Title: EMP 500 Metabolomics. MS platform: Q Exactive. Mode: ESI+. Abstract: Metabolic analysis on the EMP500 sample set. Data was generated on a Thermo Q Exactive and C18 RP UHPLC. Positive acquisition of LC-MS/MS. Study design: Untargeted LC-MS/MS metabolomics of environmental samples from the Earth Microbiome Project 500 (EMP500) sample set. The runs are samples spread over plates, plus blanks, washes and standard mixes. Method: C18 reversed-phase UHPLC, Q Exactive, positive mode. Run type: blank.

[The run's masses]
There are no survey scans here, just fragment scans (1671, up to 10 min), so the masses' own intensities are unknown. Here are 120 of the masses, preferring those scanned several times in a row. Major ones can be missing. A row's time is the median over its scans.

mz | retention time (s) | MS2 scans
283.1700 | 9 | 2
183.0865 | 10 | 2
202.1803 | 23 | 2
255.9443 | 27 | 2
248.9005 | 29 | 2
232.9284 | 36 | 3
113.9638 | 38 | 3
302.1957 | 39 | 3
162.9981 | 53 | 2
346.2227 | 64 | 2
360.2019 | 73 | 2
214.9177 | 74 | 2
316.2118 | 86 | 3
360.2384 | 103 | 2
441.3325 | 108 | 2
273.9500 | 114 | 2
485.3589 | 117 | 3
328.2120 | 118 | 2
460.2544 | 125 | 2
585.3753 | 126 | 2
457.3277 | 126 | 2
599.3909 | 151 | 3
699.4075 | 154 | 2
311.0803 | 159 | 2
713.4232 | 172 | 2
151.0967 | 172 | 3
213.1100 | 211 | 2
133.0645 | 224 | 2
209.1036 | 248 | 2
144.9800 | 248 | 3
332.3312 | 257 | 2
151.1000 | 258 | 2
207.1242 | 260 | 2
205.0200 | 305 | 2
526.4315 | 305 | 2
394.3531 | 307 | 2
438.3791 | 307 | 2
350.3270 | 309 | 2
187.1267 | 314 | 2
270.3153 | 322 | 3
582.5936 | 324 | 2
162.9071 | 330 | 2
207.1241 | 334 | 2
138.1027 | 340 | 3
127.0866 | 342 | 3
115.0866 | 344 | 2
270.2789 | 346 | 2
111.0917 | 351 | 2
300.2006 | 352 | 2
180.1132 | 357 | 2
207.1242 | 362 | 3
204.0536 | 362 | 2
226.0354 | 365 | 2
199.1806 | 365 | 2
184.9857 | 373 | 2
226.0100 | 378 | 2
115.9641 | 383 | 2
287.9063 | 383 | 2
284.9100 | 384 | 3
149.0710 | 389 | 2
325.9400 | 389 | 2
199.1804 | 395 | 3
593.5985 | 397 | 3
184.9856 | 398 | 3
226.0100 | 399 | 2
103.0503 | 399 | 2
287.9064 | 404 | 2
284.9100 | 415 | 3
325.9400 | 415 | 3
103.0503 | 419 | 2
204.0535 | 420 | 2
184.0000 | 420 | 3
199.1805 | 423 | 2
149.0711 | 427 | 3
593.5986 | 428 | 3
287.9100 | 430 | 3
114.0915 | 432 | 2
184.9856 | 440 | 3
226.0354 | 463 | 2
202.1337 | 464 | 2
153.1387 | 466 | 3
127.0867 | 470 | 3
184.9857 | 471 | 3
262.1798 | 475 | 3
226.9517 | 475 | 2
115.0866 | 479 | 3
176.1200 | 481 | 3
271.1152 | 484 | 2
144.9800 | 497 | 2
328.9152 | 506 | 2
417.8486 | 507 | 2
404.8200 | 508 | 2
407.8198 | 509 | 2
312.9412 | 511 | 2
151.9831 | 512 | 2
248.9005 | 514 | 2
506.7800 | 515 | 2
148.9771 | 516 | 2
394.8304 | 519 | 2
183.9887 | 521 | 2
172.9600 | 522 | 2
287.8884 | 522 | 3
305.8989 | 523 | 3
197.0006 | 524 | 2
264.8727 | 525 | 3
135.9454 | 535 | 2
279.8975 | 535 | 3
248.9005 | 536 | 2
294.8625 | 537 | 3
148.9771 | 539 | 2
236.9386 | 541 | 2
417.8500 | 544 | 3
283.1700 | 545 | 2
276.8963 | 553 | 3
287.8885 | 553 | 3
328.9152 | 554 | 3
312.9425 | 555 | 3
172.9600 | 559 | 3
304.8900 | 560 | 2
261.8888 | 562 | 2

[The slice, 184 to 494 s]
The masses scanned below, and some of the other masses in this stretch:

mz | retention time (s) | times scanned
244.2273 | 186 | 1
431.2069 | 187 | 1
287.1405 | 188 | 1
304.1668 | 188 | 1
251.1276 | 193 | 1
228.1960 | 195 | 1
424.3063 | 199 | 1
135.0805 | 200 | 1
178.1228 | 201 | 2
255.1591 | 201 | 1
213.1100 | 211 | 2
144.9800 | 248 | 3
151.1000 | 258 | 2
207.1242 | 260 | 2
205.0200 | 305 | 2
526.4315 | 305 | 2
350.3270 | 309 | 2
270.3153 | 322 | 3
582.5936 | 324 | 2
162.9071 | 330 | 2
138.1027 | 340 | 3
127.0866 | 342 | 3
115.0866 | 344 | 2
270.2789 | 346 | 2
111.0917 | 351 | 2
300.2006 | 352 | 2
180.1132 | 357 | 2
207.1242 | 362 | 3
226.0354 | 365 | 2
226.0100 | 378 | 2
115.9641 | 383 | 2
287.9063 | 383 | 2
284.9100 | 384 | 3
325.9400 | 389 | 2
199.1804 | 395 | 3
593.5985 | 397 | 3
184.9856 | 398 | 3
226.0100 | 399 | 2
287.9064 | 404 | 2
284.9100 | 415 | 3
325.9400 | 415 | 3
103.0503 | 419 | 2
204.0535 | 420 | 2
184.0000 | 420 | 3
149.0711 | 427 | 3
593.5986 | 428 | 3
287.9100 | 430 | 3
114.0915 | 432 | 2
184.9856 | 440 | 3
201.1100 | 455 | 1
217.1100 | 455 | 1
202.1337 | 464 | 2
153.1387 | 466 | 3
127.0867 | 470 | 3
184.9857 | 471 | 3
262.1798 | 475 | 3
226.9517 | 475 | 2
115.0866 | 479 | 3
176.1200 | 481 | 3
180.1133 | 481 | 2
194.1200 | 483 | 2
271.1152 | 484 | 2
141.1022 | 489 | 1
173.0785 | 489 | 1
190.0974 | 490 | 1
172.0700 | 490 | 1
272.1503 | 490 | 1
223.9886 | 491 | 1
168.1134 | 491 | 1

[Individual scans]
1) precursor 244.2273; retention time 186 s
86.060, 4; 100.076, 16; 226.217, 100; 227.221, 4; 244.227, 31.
Ion C14H30NO2+, likely [M+H]+ of C14H29NO2; structure open.
Peak formulas, by exact mass:
  244.227 precursor
  226.217 C14H28NO+ (loss of H2O)
  100.076 C5H10NO+

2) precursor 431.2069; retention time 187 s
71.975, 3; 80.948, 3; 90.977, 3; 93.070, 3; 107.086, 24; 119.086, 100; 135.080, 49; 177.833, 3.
Composition C24H31O7+; not identified further.
Peak formulas, by exact mass:
  135.080 C9H11O+
  119.086 C9H11+
  107.086 C8H11+

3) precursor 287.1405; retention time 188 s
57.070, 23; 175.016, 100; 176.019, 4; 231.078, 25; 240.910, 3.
Ion C14H24O4P+, likely [M+H]+ of C14H23O4P; structure open.
Peak formulas, by exact mass:
  231.078 C10H16O4P+ (loss of C4H8)
  175.016 C6H8O4P+
  57.070 C4H9+

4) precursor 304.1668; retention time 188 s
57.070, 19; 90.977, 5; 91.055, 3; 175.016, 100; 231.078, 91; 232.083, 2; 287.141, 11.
Comes out with scan 3, and together they fit one molecule, C14H23O4P, as [M+H]+ there and [M+NH4]+ here. The ion is then C14H27NO4P+.
Peak formulas, by exact mass:
  287.141 C14H24O4P+ (loss of NH3)
  231.078 C10H16O4P+ (loss of C4H11N)
  175.016 C6H8O4P+
  57.070 C4H9+
Candidates for C14H23O4P [M+NH4]+, with the chance of each:
  0.10 dibutyl phenyl phosphate, CCCCOP(=O)(OCCCC)Oc1ccccc1
  0.09 (2,4-ditert-butylphenyl) dihydrogen phosphate, CC(C)(C)c1ccc(OP(=O)(O)O)c(C(C)(C)C)c1
  0.05 (3,5-ditert-butylphenyl) dihydrogen phosphate, CC(C)(C)c1cc(OP(=O)(O)O)cc(C(C)(C)C)c1
  0.76 other

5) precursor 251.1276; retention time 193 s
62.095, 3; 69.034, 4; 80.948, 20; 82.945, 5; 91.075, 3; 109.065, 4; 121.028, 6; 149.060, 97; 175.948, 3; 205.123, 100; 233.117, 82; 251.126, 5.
Ion C14H19O4+, likely [M+H]+ of C14H18O4; structure open. Likely class: Organooxygen compounds.
Peak formulas, by exact mass:
  251.126 precursor
  233.117 C14H17O3+ (loss of H2O)
  205.123 C13H17O2+ (loss of CH2O2)
  149.060 C9H9O2+
  121.028 C7H5O2+
Candidates for C14H18O4 [M+H]+, with the chance of each:
  0.22 5-(4-ethoxyphenyl)-3-methyl-5-oxopentanoic acid, CCOc1ccc(C(=O)CC(C)CC(=O)O)cc1
  0.17 6-(4-ethoxyphenyl)-6-oxohexanoic acid, CCOc1ccc(C(=O)CCCCC(=O)O)cc1
  0.61 other

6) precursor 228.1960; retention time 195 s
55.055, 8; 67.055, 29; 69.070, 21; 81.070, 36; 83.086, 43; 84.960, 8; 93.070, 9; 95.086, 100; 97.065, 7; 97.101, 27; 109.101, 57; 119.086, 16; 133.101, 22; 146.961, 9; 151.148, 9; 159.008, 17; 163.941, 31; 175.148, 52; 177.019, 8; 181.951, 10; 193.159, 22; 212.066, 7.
Composition C13H26NO2+; not identified further.
Peak formulas, by exact mass:
  193.159 C13H21O+ (loss of H2O + NH3)
  175.148 C13H19+ (loss of 2 H2O + NH3)
  151.148 C11H19+ (loss of C2H7NO2)
  133.101 C10H13+
  119.086 C9H11+
  109.101 C8H13+
  97.101 C7H13+
  97.065 C6H9O+
  95.086 C7H11+
  93.070 C7H9+
  83.086 C6H11+
  81.070 C6H9+
  69.070 C5H9+
  67.055 C5H7+
  55.055 C4H7+

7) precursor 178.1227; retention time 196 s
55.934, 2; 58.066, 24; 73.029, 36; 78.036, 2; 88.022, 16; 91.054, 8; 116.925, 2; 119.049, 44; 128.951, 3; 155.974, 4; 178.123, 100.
Composition C11H16NO+; not identified further.
Peak formulas, by exact mass:
  178.123 precursor
  119.049 C8H7O+ (loss of C3H9N)
  91.054 C7H7+ (loss of C4H9NO)
  58.066 C3H8N+
Candidates for C11H16NO [M]+, with the chance of each:
  0.40 trimethyl(phenacyl)azanium, C[N+](C)(C)CC(=O)c1ccccc1
  0.14 (2-formylphenyl)methyl-trimethylazanium, C[N+](C)(C)Cc1ccccc1C=O
  0.10 (3-formylphenyl)methyl-trimethylazanium, C[N+](C)(C)Cc1cccc(C=O)c1
  0.03 (4-formylphenyl)methyl-trimethylazanium, C[N+](C)(C)Cc1ccc(C=O)cc1
  0.33 other

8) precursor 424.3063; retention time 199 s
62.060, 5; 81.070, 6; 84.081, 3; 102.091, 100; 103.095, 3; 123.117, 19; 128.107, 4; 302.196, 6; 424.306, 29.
Composition C24H42NO5+; not identified further.
Peak formulas, by exact mass:
  424.306 precursor
  302.196 C15H28NO5+
  128.107 C7H14NO+
  123.117 C9H15+
  102.091 C5H12NO+
  81.070 C6H9+
  62.060 C2H8NO+

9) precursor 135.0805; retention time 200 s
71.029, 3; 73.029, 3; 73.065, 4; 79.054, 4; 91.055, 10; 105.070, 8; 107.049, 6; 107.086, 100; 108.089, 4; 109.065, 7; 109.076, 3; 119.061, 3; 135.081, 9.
Composition C9H11O+; not identified further. Likely class: Benzene and substituted derivatives.
Peak formulas, by exact mass:
  135.081 precursor
  109.065 C7H9O+ (loss of C2H2)
  107.086 C8H11+ (loss of CO)
  107.049 C7H7O+ (loss of C2H4)
  105.070 C8H9+ (loss of CH2O)
  91.055 C7H7+ (loss of C2H4O)

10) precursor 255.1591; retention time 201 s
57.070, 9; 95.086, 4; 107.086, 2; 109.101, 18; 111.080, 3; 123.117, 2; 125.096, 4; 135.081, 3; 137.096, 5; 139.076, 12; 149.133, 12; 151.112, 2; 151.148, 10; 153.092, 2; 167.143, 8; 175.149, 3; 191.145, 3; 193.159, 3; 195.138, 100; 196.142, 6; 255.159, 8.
Ion C14H23O4+, likely [M+H]+ of C14H22O4; structure open.
Peak formulas, by exact mass:
  255.159 precursor
  195.138 C12H19O2+ (loss of C2H4O2)
  167.143 C11H19O+ (loss of C3H4O3)
  151.148 C11H19+
  149.133 C11H17+
  139.076 C8H11O2+
  137.096 C9H13O+
  125.096 C8H13O+
  109.101 C8H13+
  95.086 C7H11+
  57.070 C4H9+

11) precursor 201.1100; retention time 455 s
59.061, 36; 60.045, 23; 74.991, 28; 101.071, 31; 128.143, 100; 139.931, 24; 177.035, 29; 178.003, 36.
No confident formula. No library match.

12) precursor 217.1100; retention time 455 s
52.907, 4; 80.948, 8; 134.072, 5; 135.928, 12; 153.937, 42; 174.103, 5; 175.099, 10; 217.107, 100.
Precursor loses C2H2O to 175.099, HNCO to 174.103. Small ions: 174.103 C10H12N3+, 134.072 C7H8N3+. No confident formula. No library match.

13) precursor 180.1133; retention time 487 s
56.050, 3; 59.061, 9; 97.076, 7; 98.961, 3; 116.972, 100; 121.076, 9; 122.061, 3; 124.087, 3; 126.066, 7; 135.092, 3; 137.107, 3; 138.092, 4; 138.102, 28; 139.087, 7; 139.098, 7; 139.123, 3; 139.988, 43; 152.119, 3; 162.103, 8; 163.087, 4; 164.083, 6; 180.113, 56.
Ion C9H14N3O+, likely [M+H]+ of C9H13N3O; structure open. Much of the strong signal is not assigned to this ion.

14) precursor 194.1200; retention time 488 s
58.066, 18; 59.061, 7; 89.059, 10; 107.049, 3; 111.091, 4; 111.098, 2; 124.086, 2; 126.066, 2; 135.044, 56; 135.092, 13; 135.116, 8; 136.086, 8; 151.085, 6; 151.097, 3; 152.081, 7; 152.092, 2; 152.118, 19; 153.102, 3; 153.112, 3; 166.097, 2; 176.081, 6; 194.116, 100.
Small ions: 89.059 C4H9O2+, 58.066 C3H8N+. No confident formula. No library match.

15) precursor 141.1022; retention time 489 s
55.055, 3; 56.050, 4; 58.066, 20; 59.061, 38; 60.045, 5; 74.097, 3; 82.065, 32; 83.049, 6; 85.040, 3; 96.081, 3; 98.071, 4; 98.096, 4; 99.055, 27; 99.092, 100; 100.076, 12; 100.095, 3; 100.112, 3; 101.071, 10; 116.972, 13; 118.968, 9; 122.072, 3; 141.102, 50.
Ion C7H13N2O+, likely [M+H]+ of C7H12N2O; structure open.
Peak formulas, by exact mass:
  141.102 precursor
  101.071 C4H9N2O+ (loss of C3H4)
  100.076 C5H10NO+ (loss of C2H3N)
  99.092 C5H11N2+ (loss of C2H2O)
  99.055 C4H7N2O+ (loss of C3H6)
  83.049 C5H7O+ (loss of C2H6N2)
  82.065 C5H8N+ (loss of C2H5NO)
  60.045 C2H6NO+ (loss of C5H7N)
  59.061 C2H7N2+ (loss of C5H6O)
  58.066 C3H8N+ (loss of C4H5NO)
  56.050 C3H6N+ (loss of C4H7NO)

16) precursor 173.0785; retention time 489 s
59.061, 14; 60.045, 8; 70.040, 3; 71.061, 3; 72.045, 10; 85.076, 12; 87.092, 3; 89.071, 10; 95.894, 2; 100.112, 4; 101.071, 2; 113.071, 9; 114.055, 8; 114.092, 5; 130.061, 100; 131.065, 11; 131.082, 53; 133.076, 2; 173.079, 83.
Small ions: 131.082 C5H11N2O2+, 114.055 C5H8NO2+, 113.071 C5H9N2O+. No confident formula. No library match.

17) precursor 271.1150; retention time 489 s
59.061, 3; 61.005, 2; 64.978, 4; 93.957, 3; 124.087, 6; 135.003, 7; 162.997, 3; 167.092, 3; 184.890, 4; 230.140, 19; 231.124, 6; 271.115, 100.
Reads as inorganic or metal-containing ion. This scan alone may not settle the call.

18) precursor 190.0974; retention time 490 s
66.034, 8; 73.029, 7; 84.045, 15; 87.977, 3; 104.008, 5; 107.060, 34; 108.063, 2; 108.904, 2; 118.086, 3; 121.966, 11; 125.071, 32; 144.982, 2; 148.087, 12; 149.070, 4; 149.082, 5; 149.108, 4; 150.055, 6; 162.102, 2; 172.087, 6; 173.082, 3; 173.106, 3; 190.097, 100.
Ion C10H12N3O+, likely [M+H]+ of C10H11N3O; structure open. This scan alone may not settle the call.
Peak formulas, by exact mass:
  190.097 precursor
  172.087 C10H10N3+ (loss of H2O)
  162.102 C9H12N3+ (loss of CO)
  149.070 C8H9N2O+ (loss of C2H3N)
  148.087 C8H10N3+ (loss of C2H2O)
  125.071 C6H9N2O+ (loss of C4H3N)
  107.060 C6H7N2+ (loss of C4H5NO)
  84.045 C4H6NO+
  66.034 C4H4N+
Candidates for C10H11N3O [M+H]+, with the chance of each:
  0.19 Cc1cc(C)n2c(=O)cc(C)nc2n1 (in silico)
  0.81 other

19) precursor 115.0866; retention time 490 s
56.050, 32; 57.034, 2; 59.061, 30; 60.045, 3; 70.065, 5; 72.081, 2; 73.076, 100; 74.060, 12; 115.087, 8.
Ion C5H11N2O+, likely [M+H]+ of C5H10N2O; structure open.
Peak formulas, by exact mass:
  115.087 precursor
  74.060 C3H8NO+ (loss of C2H3N)
  73.076 C3H9N2+ (loss of C2H2O)
  70.065 C4H8N+ (loss of CH3NO)
  59.061 C2H7N2+ (loss of C3H4O)
  56.050 C3H6N+ (loss of C2H5NO)
Candidates for C5H10N2O [M+H]+, with the chance of each:
  0.10 N-(1-aminopropylidene)acetamide, CCC(N)=NC(C)=O
  0.05 N-ethanimidoyl-N-methylacetamide, CC(=N)N(C)C(C)=O
  0.85 other

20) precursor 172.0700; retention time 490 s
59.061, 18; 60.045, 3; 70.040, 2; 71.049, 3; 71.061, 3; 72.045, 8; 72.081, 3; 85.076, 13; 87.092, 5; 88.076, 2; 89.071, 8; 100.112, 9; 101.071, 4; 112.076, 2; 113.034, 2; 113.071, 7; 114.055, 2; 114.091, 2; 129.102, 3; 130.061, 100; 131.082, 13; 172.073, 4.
Ion C6H10N3O3+, likely [M+H]+ of C6H9N3O3; structure open.
Peak formulas, by exact mass:
  172.073 precursor
  130.061 C4H8N3O2+ (loss of C2H2O)
  113.071 C5H9N2O+ (loss of CHNO2)
  101.071 C4H9N2O+ (loss of C2HNO2)
  89.071 C3H9N2O+ (loss of C3HNO2)
  85.076 C4H9N2+ (loss of C2HNO3)
  72.045 C3H6NO+
  59.061 C2H7N2+

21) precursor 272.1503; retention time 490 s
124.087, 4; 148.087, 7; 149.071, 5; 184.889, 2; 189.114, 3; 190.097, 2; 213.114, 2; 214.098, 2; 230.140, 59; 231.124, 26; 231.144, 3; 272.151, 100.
Best ion formula, uncertain: C14H18N5O+. This ion alone may not settle the call.
Peak formulas, by exact mass:
  272.151 precursor
  231.124 C12H15N4O+ (loss of C2H3N)
  230.140 C12H16N5+ (loss of C2H2O)
  189.114 C10H13N4+ (loss of C4H5NO)
  149.071 C8H9N2O+
  148.087 C8H10N3+
  124.087 C6H10N3+

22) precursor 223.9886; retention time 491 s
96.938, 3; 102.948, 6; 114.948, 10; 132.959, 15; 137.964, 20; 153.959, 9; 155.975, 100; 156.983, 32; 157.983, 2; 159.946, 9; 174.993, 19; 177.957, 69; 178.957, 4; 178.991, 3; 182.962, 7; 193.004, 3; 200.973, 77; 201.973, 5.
Reads as inorganic or metal-containing ion.

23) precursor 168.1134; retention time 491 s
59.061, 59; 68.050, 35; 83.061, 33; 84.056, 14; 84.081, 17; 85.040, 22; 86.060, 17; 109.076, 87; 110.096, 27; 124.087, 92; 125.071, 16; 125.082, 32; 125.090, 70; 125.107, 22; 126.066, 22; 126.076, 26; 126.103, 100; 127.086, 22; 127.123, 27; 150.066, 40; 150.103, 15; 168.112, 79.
Ion C8H14N3O+, likely [M+H]+ of C8H13N3O; structure open.
Peak formulas, by exact mass:
  168.112 precursor
  150.103 C8H12N3+ (loss of H2O)
  127.086 C6H11N2O+ (loss of C2H3N)
  126.103 C6H12N3+ (loss of C2H2O)
  126.066 C5H8N3O+ (loss of C3H6)
  125.107 C7H13N2+ (loss of HNCO)
  125.071 C6H9N2O+ (loss of C2H5N)
  124.087 C6H10N3+ (loss of C2H4O)
  110.096 C7H12N+ (loss of CH2N2O)
  109.076 C6H9N2+ (loss of C2H5NO)
  86.060 C4H8NO+ (loss of C4H6N2)
  85.040 C3H5N2O+ (loss of C5H9N)
  84.081 C5H10N+ (loss of C3H4N2O)
  84.056 C3H6N3+ (loss of C5H8O)
  83.061 C4H7N2+ (loss of C4H7NO)
  68.050 C4H6N+
  59.061 C2H7N2+

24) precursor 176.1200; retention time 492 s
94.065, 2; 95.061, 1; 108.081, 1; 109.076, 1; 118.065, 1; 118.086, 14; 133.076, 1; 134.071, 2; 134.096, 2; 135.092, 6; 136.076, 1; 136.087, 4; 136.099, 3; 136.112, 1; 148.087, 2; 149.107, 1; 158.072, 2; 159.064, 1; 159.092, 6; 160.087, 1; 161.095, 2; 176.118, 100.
Best ion formula, uncertain: C10H14N3+.
Peak formulas, by exact mass:
  176.118 precursor
  161.095 C9H11N3+•
  160.087 C9H10N3+ (loss of CH4)
  159.092 C10H11N2+ (loss of NH3)
  149.107 C9H13N2+ (loss of HCN)
  148.087 C8H10N3+ (loss of C2H4)
  136.112 C9H14N+ (loss of CN2)
  136.099 C8H12N2+•
  136.087 C7H10N3+ (loss of C3H4)
  135.092 C8H11N2+ (loss of C2H3N)
  134.096 C9H12N+ (loss of CH2N2)
  134.071 C7H8N3+ (loss of C3H6)
  133.076 C8H9N2+ (loss of C2H5N)
  118.065 C8H8N+ (loss of C2H6N2)
  109.076 C6H9N2+ (loss of C4H5N)
  108.081 C7H10N+ (loss of C3H4N2)
  95.061 C5H7N2+ (loss of C5H7N)
  94.065 C6H8N+ (loss of C4H6N2)

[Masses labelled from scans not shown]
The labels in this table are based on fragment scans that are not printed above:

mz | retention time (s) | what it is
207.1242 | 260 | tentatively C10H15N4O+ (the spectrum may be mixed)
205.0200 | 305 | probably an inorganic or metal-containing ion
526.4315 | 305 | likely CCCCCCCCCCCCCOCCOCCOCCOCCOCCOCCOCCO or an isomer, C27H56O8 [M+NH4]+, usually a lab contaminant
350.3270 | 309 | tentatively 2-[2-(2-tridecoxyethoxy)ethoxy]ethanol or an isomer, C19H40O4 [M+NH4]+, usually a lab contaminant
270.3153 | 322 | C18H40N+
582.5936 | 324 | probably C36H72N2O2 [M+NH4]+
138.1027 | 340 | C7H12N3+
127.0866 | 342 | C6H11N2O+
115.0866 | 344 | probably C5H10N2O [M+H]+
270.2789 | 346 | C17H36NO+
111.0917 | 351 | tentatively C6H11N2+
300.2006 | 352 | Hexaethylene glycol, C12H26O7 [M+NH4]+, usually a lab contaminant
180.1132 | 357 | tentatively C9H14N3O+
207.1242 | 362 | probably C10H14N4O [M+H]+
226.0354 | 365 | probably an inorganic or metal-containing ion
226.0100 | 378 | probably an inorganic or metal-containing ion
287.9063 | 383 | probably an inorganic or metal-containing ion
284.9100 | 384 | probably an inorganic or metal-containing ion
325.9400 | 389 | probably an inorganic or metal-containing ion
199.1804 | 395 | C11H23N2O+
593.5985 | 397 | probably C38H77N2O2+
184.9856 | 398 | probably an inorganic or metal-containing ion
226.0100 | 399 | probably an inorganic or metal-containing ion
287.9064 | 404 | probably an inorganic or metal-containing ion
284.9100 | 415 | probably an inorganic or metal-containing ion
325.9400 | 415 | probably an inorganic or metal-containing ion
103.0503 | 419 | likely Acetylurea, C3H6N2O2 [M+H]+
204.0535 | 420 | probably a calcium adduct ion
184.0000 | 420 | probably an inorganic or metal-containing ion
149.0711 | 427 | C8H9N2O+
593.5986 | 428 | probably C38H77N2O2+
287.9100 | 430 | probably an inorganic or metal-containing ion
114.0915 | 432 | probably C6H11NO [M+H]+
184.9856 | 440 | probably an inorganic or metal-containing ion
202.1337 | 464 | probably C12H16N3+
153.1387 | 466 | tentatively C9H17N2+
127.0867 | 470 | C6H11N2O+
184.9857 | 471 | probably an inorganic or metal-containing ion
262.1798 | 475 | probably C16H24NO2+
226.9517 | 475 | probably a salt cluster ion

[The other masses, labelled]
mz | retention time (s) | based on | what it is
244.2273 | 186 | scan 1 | probably C14H29NO2 [M+H]+
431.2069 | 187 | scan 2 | C24H31O7+
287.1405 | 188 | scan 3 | probably C14H23O4P [M+H]+
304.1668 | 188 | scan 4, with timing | probably [M+NH4]+ of the molecule that gives 287.1405 (C14H23O4P)
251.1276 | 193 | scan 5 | probably C14H18O4 [M+H]+
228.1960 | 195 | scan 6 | C13H26NO2+
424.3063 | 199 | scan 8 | C24H42NO5+
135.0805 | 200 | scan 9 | C9H11O+
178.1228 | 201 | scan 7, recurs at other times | C11H16NO+ (perhaps background, or a peak's tail)
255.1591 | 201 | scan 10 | probably C14H22O4 [M+H]+
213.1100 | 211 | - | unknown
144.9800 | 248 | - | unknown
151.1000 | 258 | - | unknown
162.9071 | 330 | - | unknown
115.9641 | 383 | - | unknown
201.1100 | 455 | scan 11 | unknown
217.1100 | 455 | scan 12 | unknown
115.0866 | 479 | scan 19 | probably C5H10N2O [M+H]+
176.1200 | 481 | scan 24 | tentatively C10H14N3+
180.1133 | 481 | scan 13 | probably C9H13N3O [M+H]+ (the spectrum may be mixed)
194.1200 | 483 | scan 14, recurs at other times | unknown (perhaps background, or a peak's tail)
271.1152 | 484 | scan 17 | probably an inorganic or metal-containing ion
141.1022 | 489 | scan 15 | probably C7H12N2O [M+H]+
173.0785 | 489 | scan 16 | unknown
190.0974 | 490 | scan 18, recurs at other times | probably C10H11N3O [M+H]+ (perhaps background, or a peak's tail)
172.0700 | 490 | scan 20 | probably C6H9N3O3 [M+H]+
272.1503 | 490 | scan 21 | tentatively C14H18N5O+
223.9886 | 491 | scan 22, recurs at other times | probably an inorganic or metal-containing ion (perhaps background, or a peak's tail)
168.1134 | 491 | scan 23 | probably C8H13N3O [M+H]+

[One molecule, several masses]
- At 188 s, 2 masses probably come from one molecule, C14H23O4P: 287.1405 [M+H]+ and 304.1668 [M+NH4]+.